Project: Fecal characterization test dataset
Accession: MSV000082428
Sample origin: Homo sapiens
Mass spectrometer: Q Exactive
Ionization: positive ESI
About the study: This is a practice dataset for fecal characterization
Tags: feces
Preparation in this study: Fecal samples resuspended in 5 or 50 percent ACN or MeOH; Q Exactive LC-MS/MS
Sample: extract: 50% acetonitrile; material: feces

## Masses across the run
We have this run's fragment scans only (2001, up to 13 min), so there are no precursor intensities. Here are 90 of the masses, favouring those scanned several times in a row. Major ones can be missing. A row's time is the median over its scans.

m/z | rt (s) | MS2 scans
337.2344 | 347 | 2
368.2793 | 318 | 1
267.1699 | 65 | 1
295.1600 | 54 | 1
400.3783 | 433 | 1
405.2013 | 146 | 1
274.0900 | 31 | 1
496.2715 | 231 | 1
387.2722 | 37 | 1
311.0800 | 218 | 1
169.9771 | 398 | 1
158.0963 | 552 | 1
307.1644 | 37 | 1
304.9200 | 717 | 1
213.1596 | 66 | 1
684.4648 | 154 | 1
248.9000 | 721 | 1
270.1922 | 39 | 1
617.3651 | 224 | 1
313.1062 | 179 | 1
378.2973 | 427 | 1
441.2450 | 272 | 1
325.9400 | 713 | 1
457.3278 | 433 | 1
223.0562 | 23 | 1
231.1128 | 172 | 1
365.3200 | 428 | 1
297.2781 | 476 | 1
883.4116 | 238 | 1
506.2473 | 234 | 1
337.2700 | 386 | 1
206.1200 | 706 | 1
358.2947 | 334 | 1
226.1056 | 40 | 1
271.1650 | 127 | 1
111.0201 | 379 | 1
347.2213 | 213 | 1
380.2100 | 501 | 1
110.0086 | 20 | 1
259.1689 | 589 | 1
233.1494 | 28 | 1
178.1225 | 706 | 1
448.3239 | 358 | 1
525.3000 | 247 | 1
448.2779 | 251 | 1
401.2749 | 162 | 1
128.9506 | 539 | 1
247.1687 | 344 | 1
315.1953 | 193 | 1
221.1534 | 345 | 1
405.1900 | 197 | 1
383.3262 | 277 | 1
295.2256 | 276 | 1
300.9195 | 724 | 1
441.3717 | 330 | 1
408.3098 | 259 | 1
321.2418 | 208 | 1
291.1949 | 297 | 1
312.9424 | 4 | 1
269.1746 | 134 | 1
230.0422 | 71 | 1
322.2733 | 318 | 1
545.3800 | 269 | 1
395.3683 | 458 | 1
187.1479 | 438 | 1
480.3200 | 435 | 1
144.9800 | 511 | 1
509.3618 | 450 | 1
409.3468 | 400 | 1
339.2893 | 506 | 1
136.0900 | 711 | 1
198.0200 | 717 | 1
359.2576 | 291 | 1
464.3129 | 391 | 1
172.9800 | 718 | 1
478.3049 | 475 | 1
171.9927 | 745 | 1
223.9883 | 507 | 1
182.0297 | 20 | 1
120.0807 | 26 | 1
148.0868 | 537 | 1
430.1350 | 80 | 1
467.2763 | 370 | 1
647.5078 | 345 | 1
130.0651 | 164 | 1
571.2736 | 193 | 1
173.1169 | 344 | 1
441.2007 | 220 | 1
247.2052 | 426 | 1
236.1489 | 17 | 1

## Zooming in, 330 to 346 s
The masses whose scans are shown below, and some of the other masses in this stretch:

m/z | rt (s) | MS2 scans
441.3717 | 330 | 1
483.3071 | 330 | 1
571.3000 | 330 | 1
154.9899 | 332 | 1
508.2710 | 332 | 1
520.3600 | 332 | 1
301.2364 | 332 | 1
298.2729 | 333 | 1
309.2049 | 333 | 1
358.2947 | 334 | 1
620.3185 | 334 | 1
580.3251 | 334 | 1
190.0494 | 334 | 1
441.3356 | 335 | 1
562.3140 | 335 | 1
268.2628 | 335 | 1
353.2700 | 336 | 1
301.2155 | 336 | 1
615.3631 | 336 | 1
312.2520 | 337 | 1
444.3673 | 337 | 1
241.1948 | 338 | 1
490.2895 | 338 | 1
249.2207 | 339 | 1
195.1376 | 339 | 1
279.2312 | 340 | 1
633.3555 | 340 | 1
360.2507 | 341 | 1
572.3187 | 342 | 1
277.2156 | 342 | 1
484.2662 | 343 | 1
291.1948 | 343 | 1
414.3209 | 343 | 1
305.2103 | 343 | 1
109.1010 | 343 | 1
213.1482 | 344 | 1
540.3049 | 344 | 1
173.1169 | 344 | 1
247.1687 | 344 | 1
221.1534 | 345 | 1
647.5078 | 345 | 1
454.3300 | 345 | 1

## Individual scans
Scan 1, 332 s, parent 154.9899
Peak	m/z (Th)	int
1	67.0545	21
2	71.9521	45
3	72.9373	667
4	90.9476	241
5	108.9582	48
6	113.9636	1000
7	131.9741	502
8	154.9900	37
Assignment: Reads as inorganic or metal-containing ion.

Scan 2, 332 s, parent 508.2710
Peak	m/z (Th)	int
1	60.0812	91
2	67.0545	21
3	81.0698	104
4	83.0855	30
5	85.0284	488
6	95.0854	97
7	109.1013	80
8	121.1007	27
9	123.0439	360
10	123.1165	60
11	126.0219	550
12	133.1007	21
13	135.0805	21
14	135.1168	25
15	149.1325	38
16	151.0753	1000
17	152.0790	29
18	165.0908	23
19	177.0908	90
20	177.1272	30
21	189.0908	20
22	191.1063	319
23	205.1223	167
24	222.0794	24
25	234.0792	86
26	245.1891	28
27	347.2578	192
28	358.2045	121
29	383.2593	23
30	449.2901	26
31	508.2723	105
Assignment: Best ion formula, uncertain: C27H42NO6S+.
Candidates for C27H41NO6S [M+H]+, with the chance of each: 0.13 CC(=CCCC1(C)CCc2cc(O)c(C)c(C)c2O1)CCC=C(C)CCC(=O)NCCS(=O)(=O)O (in silico); 0.87 something else
Annotated peaks: m/z 60.0812 C3H10N+; m/z 81.0698 C6H9+; m/z 85.0284 C4H5O2+; m/z 95.0854 C7H11+; m/z 109.1013 C8H13+; m/z 123.0439 C7H7O2+; m/z 123.1165 C9H15+; m/z 126.0219 C2H8NO3S+; m/z 151.0753 C9H11O2+; m/z 177.0908 C11H13O2+; m/z 191.1063 C12H15O2+; m/z 205.1223 C13H17O2+; m/z 234.0792 C9H16NO4S+; m/z 347.2578 C22H35O3+ loss of C5H7NO3S; m/z 358.2045 C18H32NO4S+ loss of C9H10O2; m/z 508.2723 precursor

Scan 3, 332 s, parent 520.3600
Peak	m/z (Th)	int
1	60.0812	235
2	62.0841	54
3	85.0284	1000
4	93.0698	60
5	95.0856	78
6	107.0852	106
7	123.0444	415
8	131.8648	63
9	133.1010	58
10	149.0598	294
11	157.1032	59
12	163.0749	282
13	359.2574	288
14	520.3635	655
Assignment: Likely formula C30H49NO6 ([M+H]+, ion C30H50NO6+).
Candidates for C30H49NO6 [M+H]+, with the chance of each: 0.18 C[N+](C)(C)CC(CC(=O)[O-])OC(=O)CCCCCC=CCCCCCCCCCc1cc(O)cc(O)c1 (in silico); 0.82 something else
Annotated peaks: m/z 60.0812 C3H10N+; m/z 85.0284 C4H5O2+; m/z 93.0698 C7H9+; m/z 95.0856 C7H11+; m/z 107.0852 C8H11+; m/z 123.0444 C7H7O2+; m/z 133.1010 C10H13+; m/z 149.0598 C9H9O2+; m/z 163.0749 C10H11O2+; m/z 359.2574 C23H35O3+ loss of C7H15NO3; m/z 520.3635 precursor

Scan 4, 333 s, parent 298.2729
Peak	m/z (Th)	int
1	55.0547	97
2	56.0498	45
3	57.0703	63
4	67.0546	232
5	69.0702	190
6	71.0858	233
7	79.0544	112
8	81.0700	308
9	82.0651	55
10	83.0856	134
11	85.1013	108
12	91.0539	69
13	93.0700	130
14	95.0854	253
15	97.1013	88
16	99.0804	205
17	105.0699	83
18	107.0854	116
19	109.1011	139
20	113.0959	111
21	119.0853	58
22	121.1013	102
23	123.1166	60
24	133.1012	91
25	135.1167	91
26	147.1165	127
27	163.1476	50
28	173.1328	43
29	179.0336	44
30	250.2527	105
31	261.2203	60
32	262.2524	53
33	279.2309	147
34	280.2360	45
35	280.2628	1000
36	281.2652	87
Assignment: Likely formula C18H35NO2 ([M+H]+, ion C18H36NO2+).
Annotated peaks: m/z 55.0547 C4H7+; m/z 56.0498 C3H6N+; m/z 57.0703 C4H9+; m/z 67.0546 C5H7+; m/z 69.0702 C5H9+; m/z 71.0858 C5H11+; m/z 79.0544 C6H7+; m/z 81.0700 C6H9+; m/z 82.0651 C5H8N+; m/z 83.0856 C6H11+; m/z 85.1013 C6H13+; m/z 91.0539 C7H7+; m/z 93.0700 C7H9+; m/z 95.0854 C7H11+; m/z 97.1013 C7H13+; m/z 99.0804 C6H11O+ loss of C12H25NO; m/z 105.0699 C8H9+; m/z 107.0854 C8H11+; m/z 109.1011 C8H13+ loss of C10H23NO2; m/z 113.0959 C7H13O+ loss of C11H23NO; m/z 119.0853 C9H11+; m/z 121.1013 C9H13+; m/z 123.1166 C9H15+ loss of C9H21NO2; m/z 133.1012 C10H13+; m/z 135.1167 C10H15+; m/z 147.1165 C11H15+; m/z 163.1476 C12H19+; m/z 250.2527 C17H32N+ loss of CH4O2; m/z 262.2524 C18H32N+ loss of 2 H2O; m/z 280.2628 C18H34NO+ loss of H2O

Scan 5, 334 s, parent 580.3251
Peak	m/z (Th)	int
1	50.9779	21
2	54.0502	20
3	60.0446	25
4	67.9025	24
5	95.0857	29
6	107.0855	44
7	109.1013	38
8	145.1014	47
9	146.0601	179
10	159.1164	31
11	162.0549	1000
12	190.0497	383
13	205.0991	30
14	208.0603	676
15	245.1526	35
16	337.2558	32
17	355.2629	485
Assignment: Candidate ion formulas, none certain: C34H46NO7+, score 0.62; C27H51NO10P+, score 0.11. If C34H46NO7+: peaks explained: 355.2629 C24H35O2+, 208.0603 C10H10NO4+, 190.0497 C10H8NO3+, 162.0549 C9H8NO2+, 146.0601 C9H8NO+, 145.1014 C11H13+, 107.0855 C8H11+.

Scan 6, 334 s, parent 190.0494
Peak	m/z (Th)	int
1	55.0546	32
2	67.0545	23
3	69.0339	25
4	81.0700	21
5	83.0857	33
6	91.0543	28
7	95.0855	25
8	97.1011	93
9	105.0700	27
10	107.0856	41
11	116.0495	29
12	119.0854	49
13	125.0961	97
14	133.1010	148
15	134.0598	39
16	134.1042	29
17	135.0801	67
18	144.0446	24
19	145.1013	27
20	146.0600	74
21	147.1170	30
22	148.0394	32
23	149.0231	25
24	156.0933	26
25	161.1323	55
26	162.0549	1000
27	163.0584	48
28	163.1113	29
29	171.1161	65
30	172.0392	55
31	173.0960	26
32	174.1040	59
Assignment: [M+H]+ of C10H7NO3; best candidate, uncertain: Kynurenic acid, O=C(O)c1cc(=O)c2ccccc2[nH]1.
Candidates for C10H7NO3 [M+H]+, with the chance of each: 0.54 Kynurenic acid, O=C(O)c1cc(=O)c2ccccc2[nH]1; 0.46 something else
Annotated peaks: m/z 146.0600 C9H8NO+ loss of CO2; m/z 162.0549 C9H8NO2+ loss of CO; m/z 172.0392 C10H6NO2+ loss of H2O

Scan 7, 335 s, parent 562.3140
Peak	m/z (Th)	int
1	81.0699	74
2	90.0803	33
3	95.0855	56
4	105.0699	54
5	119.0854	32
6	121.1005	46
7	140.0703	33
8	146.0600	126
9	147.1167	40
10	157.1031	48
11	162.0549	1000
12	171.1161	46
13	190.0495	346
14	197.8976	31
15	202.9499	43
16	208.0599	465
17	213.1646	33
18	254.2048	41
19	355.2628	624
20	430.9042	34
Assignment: Low-mass fragments fit 105.0699 C8H9+, 95.0855 C7H11+, 81.0699 C6H9+. Candidate ion formulas, none certain: C27H49NO9P+, score 0.43; C34H44NO6+, score 0.12.

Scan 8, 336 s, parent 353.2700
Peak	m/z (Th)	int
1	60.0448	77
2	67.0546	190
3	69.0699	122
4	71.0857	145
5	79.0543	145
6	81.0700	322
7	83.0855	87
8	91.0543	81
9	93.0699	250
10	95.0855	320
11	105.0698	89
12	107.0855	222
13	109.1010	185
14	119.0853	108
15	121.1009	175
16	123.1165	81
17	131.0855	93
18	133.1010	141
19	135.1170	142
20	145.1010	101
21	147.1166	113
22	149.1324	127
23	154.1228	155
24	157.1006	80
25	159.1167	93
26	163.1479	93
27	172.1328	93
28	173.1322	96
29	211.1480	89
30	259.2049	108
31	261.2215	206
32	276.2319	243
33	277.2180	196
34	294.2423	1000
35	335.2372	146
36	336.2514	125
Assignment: Best ion formula, uncertain: C21H37O4+.
Annotated peaks: m/z 67.0546 C5H7+; m/z 69.0699 C5H9+; m/z 71.0857 C5H11+; m/z 79.0543 C6H7+; m/z 81.0700 C6H9+; m/z 83.0855 C6H11+; m/z 91.0543 C7H7+; m/z 93.0699 C7H9+; m/z 95.0855 C7H11+; m/z 105.0698 C8H9+; m/z 107.0855 C8H11+; m/z 109.1010 C8H13+; m/z 119.0853 C9H11+; m/z 121.1009 C9H13+; m/z 123.1165 C9H15+; m/z 131.0855 C10H11+; m/z 133.1010 C10H13+; m/z 135.1170 C10H15+; m/z 145.1010 C11H13+; m/z 147.1166 C11H15+; m/z 149.1324 C11H17+; m/z 157.1006 C12H13+; m/z 159.1167 C12H15+; m/z 163.1479 C12H19+ loss of C9H18O4; m/z 173.1322 C13H17+; m/z 259.2049 C18H27O+; m/z 261.2215 C18H29O+ loss of C3H8O3

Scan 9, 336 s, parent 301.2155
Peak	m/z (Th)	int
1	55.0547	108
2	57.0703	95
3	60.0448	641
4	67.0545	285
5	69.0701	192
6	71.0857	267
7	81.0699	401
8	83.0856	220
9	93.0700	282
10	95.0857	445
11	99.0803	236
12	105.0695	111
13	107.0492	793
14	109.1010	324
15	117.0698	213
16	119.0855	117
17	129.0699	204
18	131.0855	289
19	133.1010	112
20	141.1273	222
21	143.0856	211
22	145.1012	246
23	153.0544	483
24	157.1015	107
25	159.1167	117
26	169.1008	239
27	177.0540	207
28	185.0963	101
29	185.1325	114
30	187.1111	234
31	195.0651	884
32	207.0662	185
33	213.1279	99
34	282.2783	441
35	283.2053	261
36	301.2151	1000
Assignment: The ion is C20H29O2+.
Annotated peaks: m/z 55.0547 C4H7+; m/z 57.0703 C4H9+; m/z 67.0545 C5H7+; m/z 69.0701 C5H9+; m/z 71.0857 C5H11+; m/z 81.0699 C6H9+; m/z 83.0856 C6H11+; m/z 93.0700 C7H9+; m/z 95.0857 C7H11+; m/z 99.0803 C6H11O+; m/z 105.0695 C8H9+ loss of C12H20O2; m/z 107.0492 C7H7O+ loss of C13H22O; m/z 109.1010 C8H13+ loss of C12H16O2; m/z 117.0698 C9H9+ loss of C11H20O2; m/z 119.0855 C9H11+ loss of C11H18O2; m/z 129.0699 C10H9+ loss of C10H20O2; m/z 131.0855 C10H11+ loss of C10H18O2; m/z 133.1010 C10H13+ loss of C10H16O2; m/z 141.1273 C9H17O+ loss of C11H12O; m/z 143.0856 C11H11+ loss of C9H18O2; m/z 145.1012 C11H13+ loss of C9H16O2; m/z 157.1015 C12H13+ loss of C8H16O2; m/z 159.1167 C12H15+ loss of C8H14O2; m/z 169.1008 C13H13+ loss of C7H16O2; m/z 185.0963 C13H13O+ loss of C7H16O; m/z 185.1325 C14H17+ loss of C6H12O2; m/z 187.1111 C13H15O+ loss of C7H14O; m/z 213.1279 C15H17O+ loss of C5H12O; m/z 283.2053 C20H27O+ loss of H2O; m/z 301.2151 precursor

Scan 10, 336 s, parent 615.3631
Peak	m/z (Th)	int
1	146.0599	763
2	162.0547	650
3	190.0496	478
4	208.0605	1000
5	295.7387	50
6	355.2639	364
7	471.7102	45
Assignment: Best ion formula, uncertain: C34H51N2O8+. Class: Steroids and steroid derivatives.
Annotated peaks: m/z 146.0599 C9H8NO+; m/z 162.0547 C9H8NO2+; m/z 190.0496 C10H8NO3+; m/z 208.0605 C10H10NO4+; m/z 355.2639 C24H35O2+

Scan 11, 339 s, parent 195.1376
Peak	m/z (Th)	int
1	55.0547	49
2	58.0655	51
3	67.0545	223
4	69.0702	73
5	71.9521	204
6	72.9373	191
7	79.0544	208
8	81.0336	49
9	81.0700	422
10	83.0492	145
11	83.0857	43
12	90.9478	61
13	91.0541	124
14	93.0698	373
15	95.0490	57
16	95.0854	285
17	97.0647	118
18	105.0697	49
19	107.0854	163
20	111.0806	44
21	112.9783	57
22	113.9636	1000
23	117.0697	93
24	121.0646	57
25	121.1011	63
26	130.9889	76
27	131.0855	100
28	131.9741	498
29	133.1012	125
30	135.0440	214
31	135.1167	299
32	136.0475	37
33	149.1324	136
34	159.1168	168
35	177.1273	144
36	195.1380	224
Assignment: Likely formula C12H18O2 ([M+H]+, ion C12H19O2+). Class: Lactones.
Annotated peaks: m/z 55.0547 C4H7+ loss of C8H12O2; m/z 67.0545 C5H7+ loss of C7H12O2; m/z 69.0702 C5H9+ loss of C7H10O2; m/z 79.0544 C6H7+ loss of C6H12O2; m/z 81.0336 C5H5O+ loss of C7H14O; m/z 81.0700 C6H9+ loss of C6H10O2; m/z 83.0492 C5H7O+ loss of C7H12O; m/z 83.0857 C6H11+ loss of C6H8O2; m/z 91.0541 C7H7+ loss of C5H12O2; m/z 93.0698 C7H9+ loss of C5H10O2; m/z 95.0490 C6H7O+ loss of C6H12O; m/z 95.0854 C7H11+ loss of C5H8O2; m/z 97.0647 C6H9O+ loss of C6H10O; m/z 105.0697 C8H9+ loss of C4H10O2; m/z 107.0854 C8H11+ loss of C4H8O2; m/z 111.0806 C7H11O+ loss of C5H8O; m/z 117.0697 C9H9+; m/z 121.0646 C8H9O+ loss of C4H10O; m/z 121.1011 C9H13+ loss of C3H6O2; m/z 131.0855 C10H11+; m/z 133.1012 C10H13+ loss of C2H6O2; m/z 135.1167 C10H15+ loss of C2H4O2; m/z 149.1324 C11H17+ loss of CH2O2; m/z 159.1168 C12H15+ loss of 2 H2O; m/z 177.1273 C12H17O+ loss of H2O; m/z 195.1380 precursor

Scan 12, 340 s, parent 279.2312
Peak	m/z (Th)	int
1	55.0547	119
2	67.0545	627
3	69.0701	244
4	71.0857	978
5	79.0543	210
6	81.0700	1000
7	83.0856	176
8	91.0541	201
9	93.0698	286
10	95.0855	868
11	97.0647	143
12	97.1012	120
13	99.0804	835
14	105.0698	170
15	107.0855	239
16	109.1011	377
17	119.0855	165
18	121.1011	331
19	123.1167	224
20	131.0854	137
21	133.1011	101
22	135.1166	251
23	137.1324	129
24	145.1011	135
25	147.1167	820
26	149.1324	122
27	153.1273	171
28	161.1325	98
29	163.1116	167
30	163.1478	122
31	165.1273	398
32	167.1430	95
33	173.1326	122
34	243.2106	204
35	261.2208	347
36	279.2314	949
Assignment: The ion is C18H31O2+. Class: Fatty Acyls.
Annotated peaks: m/z 55.0547 C4H7+; m/z 67.0545 C5H7+; m/z 69.0701 C5H9+; m/z 71.0857 C5H11+; m/z 79.0543 C6H7+; m/z 81.0700 C6H9+ loss of C12H22O2; m/z 83.0856 C6H11+ loss of C12H20O2; m/z 91.0541 C7H7+ loss of C11H24O2; m/z 93.0698 C7H9+ loss of C11H22O2; m/z 95.0855 C7H11+ loss of C11H20O2; m/z 97.0647 C6H9O+ loss of C12H22O; m/z 97.1012 C7H13+ loss of C11H18O2; m/z 99.0804 C6H11O+ loss of C12H20O; m/z 105.0698 C8H9+ loss of C10H22O2; m/z 107.0855 C8H11+ loss of C10H20O2; m/z 109.1011 C8H13+ loss of C10H18O2; m/z 119.0855 C9H11+ loss of C9H20O2; m/z 121.1011 C9H13+ loss of C9H18O2; m/z 123.1167 C9H15+ loss of C9H16O2; m/z 131.0854 C10H11+; m/z 133.1011 C10H13+ loss of C8H18O2; m/z 135.1166 C10H15+ loss of C8H16O2; m/z 137.1324 C10H17+ loss of C8H14O2; m/z 145.1011 C11H13+; m/z 147.1167 C11H15+ loss of C7H16O2; m/z 149.1324 C11H17+ loss of C7H14O2; m/z 153.1273 C10H17O+ loss of C8H14O; m/z 161.1325 C12H17+ loss of C6H14O2; m/z 163.1116 C11H15O+ loss of C7H16O; m/z 163.1478 C12H19+ loss of C6H12O2; m/z 165.1273 C11H17O+ loss of C7H14O; m/z 167.1430 C11H19O+ loss of C7H12O; m/z 243.2106 C18H27+ loss of 2 H2O; m/z 261.2208 C18H29O+ loss of H2O; m/z 279.2314 precursor

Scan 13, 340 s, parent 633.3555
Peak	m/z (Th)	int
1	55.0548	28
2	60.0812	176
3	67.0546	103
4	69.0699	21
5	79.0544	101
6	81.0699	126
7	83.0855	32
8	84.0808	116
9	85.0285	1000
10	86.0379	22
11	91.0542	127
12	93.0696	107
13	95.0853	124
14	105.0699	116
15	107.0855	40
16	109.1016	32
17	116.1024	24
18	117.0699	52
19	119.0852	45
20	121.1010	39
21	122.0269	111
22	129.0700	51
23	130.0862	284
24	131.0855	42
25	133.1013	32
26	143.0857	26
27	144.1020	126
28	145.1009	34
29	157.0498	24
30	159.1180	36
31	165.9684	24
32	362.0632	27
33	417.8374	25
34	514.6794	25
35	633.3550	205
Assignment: Low-mass fragments fit 144.1020 C7H14NO2+, 130.0862 C6H12NO2+, 129.0700 C10H9+, 117.0699 C9H9+, 105.0699 C8H9+, 95.0853 C7H11+, 93.0696 C7H9+, 91.0542 C7H7+, 85.0285 C4H5O2+, 84.0808 C5H10N+, 81.0699 C6H9+, 79.0544 C6H7+, 67.0546 C5H7+, 60.0812 C3H10N+. Candidate ion formulas, none certain: C34H53N2O7S+, score 0.38.

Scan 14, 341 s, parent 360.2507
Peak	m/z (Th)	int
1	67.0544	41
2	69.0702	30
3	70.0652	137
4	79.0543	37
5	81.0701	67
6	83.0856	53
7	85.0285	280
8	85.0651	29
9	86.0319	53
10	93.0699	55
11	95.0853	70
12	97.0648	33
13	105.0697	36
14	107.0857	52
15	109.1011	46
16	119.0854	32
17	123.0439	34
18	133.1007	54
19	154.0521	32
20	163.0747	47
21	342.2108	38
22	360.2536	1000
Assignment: Best ion formula, uncertain: C22H34NO3+.
Annotated peaks: m/z 67.0544 C5H7+; m/z 69.0702 C5H9+; m/z 70.0652 C4H8N+; m/z 79.0543 C6H7+; m/z 81.0701 C6H9+; m/z 83.0856 C6H11+; m/z 85.0285 C4H5O2+; m/z 85.0651 C5H9O+; m/z 93.0699 C7H9+; m/z 95.0853 C7H11+; m/z 97.0648 C6H9O+; m/z 105.0697 C8H9+; m/z 107.0857 C8H11+; m/z 109.1011 C8H13+; m/z 119.0854 C9H11+; m/z 123.0439 C7H7O2+; m/z 133.1007 C10H13+; m/z 163.0747 C10H11O2+ loss of C12H23NO; m/z 360.2536 precursor

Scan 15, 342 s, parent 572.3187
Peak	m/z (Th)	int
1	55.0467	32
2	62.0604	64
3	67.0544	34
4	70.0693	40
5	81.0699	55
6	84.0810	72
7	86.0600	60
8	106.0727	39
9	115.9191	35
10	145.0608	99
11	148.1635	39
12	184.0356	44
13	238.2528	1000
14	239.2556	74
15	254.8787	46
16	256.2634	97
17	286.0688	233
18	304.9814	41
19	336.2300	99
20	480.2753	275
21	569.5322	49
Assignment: Low-mass fragments fit 145.0608 C5H9N2O3+, 86.0600 C4H8NO+, 84.0810 C5H10N+, 81.0699 C6H9+, 62.0604 C2H8NO+.

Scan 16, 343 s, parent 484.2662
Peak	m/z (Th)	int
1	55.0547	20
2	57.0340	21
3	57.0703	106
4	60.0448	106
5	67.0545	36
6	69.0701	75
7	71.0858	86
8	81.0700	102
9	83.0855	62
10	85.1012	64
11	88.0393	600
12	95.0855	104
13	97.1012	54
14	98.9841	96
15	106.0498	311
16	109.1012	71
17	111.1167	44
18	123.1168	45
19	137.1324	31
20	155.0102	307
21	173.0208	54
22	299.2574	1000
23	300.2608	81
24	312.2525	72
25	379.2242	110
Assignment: A weak lead: LPS 15:0, C21H42NO9P, [M+H]+.
Annotated peaks: m/z 57.0703 C4H9+; m/z 60.0448 C2H6NO+; m/z 69.0701 C5H9+; m/z 71.0858 C5H11+; m/z 81.0700 C6H9+; m/z 83.0855 C6H11+; m/z 85.1012 C6H13+; m/z 88.0393 C3H6NO2+; m/z 95.0855 C7H11+; m/z 97.1012 C7H13+; m/z 98.9841 H4O4P+; m/z 106.0498 C3H8NO3+; m/z 109.1012 C8H13+; m/z 111.1167 C8H15+; m/z 123.1168 C9H15+; m/z 155.0102 C3H8O5P+; m/z 173.0208 C3H10O6P+; m/z 299.2574 C18H35O3+ loss of C3H8NO6P; m/z 312.2525 C18H34NO3+ loss of C3H9O6P; m/z 379.2242 C18H36O6P+ loss of C3H7NO3

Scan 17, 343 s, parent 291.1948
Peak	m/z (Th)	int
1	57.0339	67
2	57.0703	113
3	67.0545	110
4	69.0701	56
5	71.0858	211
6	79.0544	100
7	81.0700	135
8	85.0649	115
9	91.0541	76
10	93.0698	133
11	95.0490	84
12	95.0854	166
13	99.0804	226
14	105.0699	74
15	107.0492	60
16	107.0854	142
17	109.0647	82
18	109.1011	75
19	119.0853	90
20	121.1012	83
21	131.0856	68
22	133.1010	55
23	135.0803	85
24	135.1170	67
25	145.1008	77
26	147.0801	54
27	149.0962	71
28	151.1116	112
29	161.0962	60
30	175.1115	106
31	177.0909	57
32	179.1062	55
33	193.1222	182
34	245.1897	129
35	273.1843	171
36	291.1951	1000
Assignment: A weak lead: FA 18:4;O2, C18H28O4, [M+H-H2O]+.
Annotated peaks: m/z 57.0339 C3H5O+; m/z 57.0703 C4H9+; m/z 67.0545 C5H7+; m/z 69.0701 C5H9+; m/z 71.0858 C5H11+; m/z 79.0544 C6H7+; m/z 81.0700 C6H9+; m/z 85.0649 C5H9O+; m/z 91.0541 C7H7+; m/z 93.0698 C7H9+ loss of C11H18O3; m/z 95.0490 C6H7O+ loss of C12H20O2; m/z 95.0854 C7H11+ loss of C11H16O3; m/z 99.0804 C6H11O+ loss of C12H16O2; m/z 105.0699 C8H9+ loss of C10H18O3; m/z 107.0492 C7H7O+ loss of C11H20O2; m/z 107.0854 C8H11+ loss of C10H16O3; m/z 109.0647 C7H9O+ loss of C11H18O2; m/z 109.1011 C8H13+ loss of C10H14O3; m/z 119.0853 C9H11+ loss of C9H16O3; m/z 121.1012 C9H13+ loss of C9H14O3; m/z 131.0856 C10H11+ loss of C8H16O3; m/z 133.1010 C10H13+ loss of C8H14O3; m/z 135.0803 C9H11O+ loss of C9H16O2; m/z 135.1170 C10H15+ loss of C8H12O3; m/z 145.1008 C11H13+ loss of C7H14O3; m/z 147.0801 C10H11O+ loss of C8H16O2; m/z 149.0962 C10H13O+ loss of C8H14O2; m/z 151.1116 C10H15O+ loss of C8H12O2; m/z 161.0962 C11H13O+ loss of C7H14O2; m/z 175.1115 C12H15O+ loss of C6H12O2; m/z 177.0909 C11H13O2+ loss of C7H14O; m/z 179.1062 C11H15O2+ loss of C7H12O; m/z 193.1222 C12H17O2+ loss of C6H10O; m/z 245.1897 C17H25O+ loss of CH2O2; m/z 273.1843 C18H25O2+ loss of H2O; m/z 291.1951 precursor

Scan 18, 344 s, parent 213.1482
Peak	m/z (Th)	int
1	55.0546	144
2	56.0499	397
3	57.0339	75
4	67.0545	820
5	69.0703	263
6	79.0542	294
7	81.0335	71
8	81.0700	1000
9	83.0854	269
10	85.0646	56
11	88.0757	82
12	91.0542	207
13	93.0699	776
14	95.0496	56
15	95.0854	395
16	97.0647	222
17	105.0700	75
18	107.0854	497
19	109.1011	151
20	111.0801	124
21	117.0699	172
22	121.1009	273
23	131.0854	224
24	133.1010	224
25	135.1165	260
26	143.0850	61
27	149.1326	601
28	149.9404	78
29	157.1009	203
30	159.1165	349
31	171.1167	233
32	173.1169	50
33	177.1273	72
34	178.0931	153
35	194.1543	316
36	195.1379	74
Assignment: Tentatively Dodecanedioic acid, O=C(O)CCCCCCCCCCC(=O)O or a related isomer (C12H22O4, [M+H-H2O]+).
Annotated peaks: m/z 55.0546 C4H7+ loss of C8H14O3; m/z 57.0339 C3H5O+ loss of C9H16O2; m/z 67.0545 C5H7+ loss of C7H14O3; m/z 69.0703 C5H9+ loss of C7H12O3; m/z 79.0542 C6H7+ loss of C6H14O3; m/z 81.0335 C5H5O+ loss of C7H16O2; m/z 81.0700 C6H9+ loss of C6H12O3; m/z 83.0854 C6H11+ loss of C6H10O3; m/z 85.0646 C5H9O+ loss of C7H12O2; m/z 91.0542 C7H7+; m/z 93.0699 C7H9+ loss of C5H12O3; m/z 95.0496 C6H7O+ loss of C6H14O2; m/z 95.0854 C7H11+ loss of C5H10O3; m/z 97.0647 C6H9O+ loss of C6H12O2; m/z 105.0700 C8H9+; m/z 107.0854 C8H11+ loss of C4H10O3; m/z 109.1011 C8H13+ loss of C4H8O3; m/z 111.0801 C7H11O+ loss of C5H10O2; m/z 117.0699 C9H9+; m/z 121.1009 C9H13+ loss of C3H8O3; m/z 131.0854 C10H11+; m/z 133.1010 C10H13+; m/z 135.1165 C10H15+ loss of C2H6O3; m/z 143.0850 C11H11+; m/z 149.1326 C11H17+ loss of CH2O2 + H2O; m/z 159.1165 C12H15+ loss of 3 H2O; m/z 173.1169 C9H17O3+ loss of C3H4; m/z 177.1273 C12H17O+ loss of 2 H2O; m/z 195.1379 C12H19O2+ loss of H2O

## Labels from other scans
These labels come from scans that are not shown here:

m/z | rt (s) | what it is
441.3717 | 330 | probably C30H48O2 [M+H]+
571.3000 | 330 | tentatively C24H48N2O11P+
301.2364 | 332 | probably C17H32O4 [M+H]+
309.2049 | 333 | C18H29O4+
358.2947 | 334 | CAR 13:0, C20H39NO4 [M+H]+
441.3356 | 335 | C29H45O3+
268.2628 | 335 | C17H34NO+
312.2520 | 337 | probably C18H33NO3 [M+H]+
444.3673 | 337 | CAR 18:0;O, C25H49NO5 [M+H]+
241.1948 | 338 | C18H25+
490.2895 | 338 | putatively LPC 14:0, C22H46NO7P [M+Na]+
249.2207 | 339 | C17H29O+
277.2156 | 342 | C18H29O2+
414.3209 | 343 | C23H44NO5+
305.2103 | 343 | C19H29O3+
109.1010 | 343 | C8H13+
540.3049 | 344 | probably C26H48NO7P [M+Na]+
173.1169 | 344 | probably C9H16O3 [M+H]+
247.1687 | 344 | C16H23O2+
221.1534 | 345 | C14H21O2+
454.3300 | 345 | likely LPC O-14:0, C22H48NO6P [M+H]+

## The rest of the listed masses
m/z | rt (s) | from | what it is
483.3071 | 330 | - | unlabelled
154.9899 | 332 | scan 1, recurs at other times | probably an inorganic or metal-containing ion (perhaps background, or a peak's tail)
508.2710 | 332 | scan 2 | tentatively C27H42NO6S+
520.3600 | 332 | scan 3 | probably C30H49NO6 [M+H]+
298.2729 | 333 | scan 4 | probably C18H35NO2 [M+H]+
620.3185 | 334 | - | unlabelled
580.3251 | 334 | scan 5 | unlabelled
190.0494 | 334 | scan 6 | tentatively Kynurenic acid, C10H7NO3 [M+H]+
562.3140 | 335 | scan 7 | unlabelled
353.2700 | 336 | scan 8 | tentatively C21H37O4+
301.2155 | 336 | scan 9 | C20H29O2+
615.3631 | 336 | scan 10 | tentatively C34H51N2O8+
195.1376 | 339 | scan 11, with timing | probably [M+H-2H2O]+ of the molecule that gives 213.1482 (tentatively Dodecanedioic acid or an isomer)
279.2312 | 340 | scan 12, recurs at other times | C18H31O2+ (perhaps background, or a peak's tail)
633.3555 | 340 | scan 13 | unlabelled
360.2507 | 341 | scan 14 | tentatively C22H34NO3+
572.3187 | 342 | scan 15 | unlabelled
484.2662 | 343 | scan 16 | tentatively LPS 15:0, C21H42NO9P [M+H]+
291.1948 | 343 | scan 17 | tentatively FA 18:4;O2, C18H28O4 [M+H-H2O]+
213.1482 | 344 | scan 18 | tentatively Dodecanedioic acid or an isomer, C12H22O4 [M+H-H2O]+
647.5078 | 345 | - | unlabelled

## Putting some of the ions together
- At 344 s, 2 masses probably come from one molecule, tentatively Dodecanedioic acid or an isomer (C12H22O4): 213.1482 [M+H-H2O]+ and 195.1376 [M+H-2H2O]+.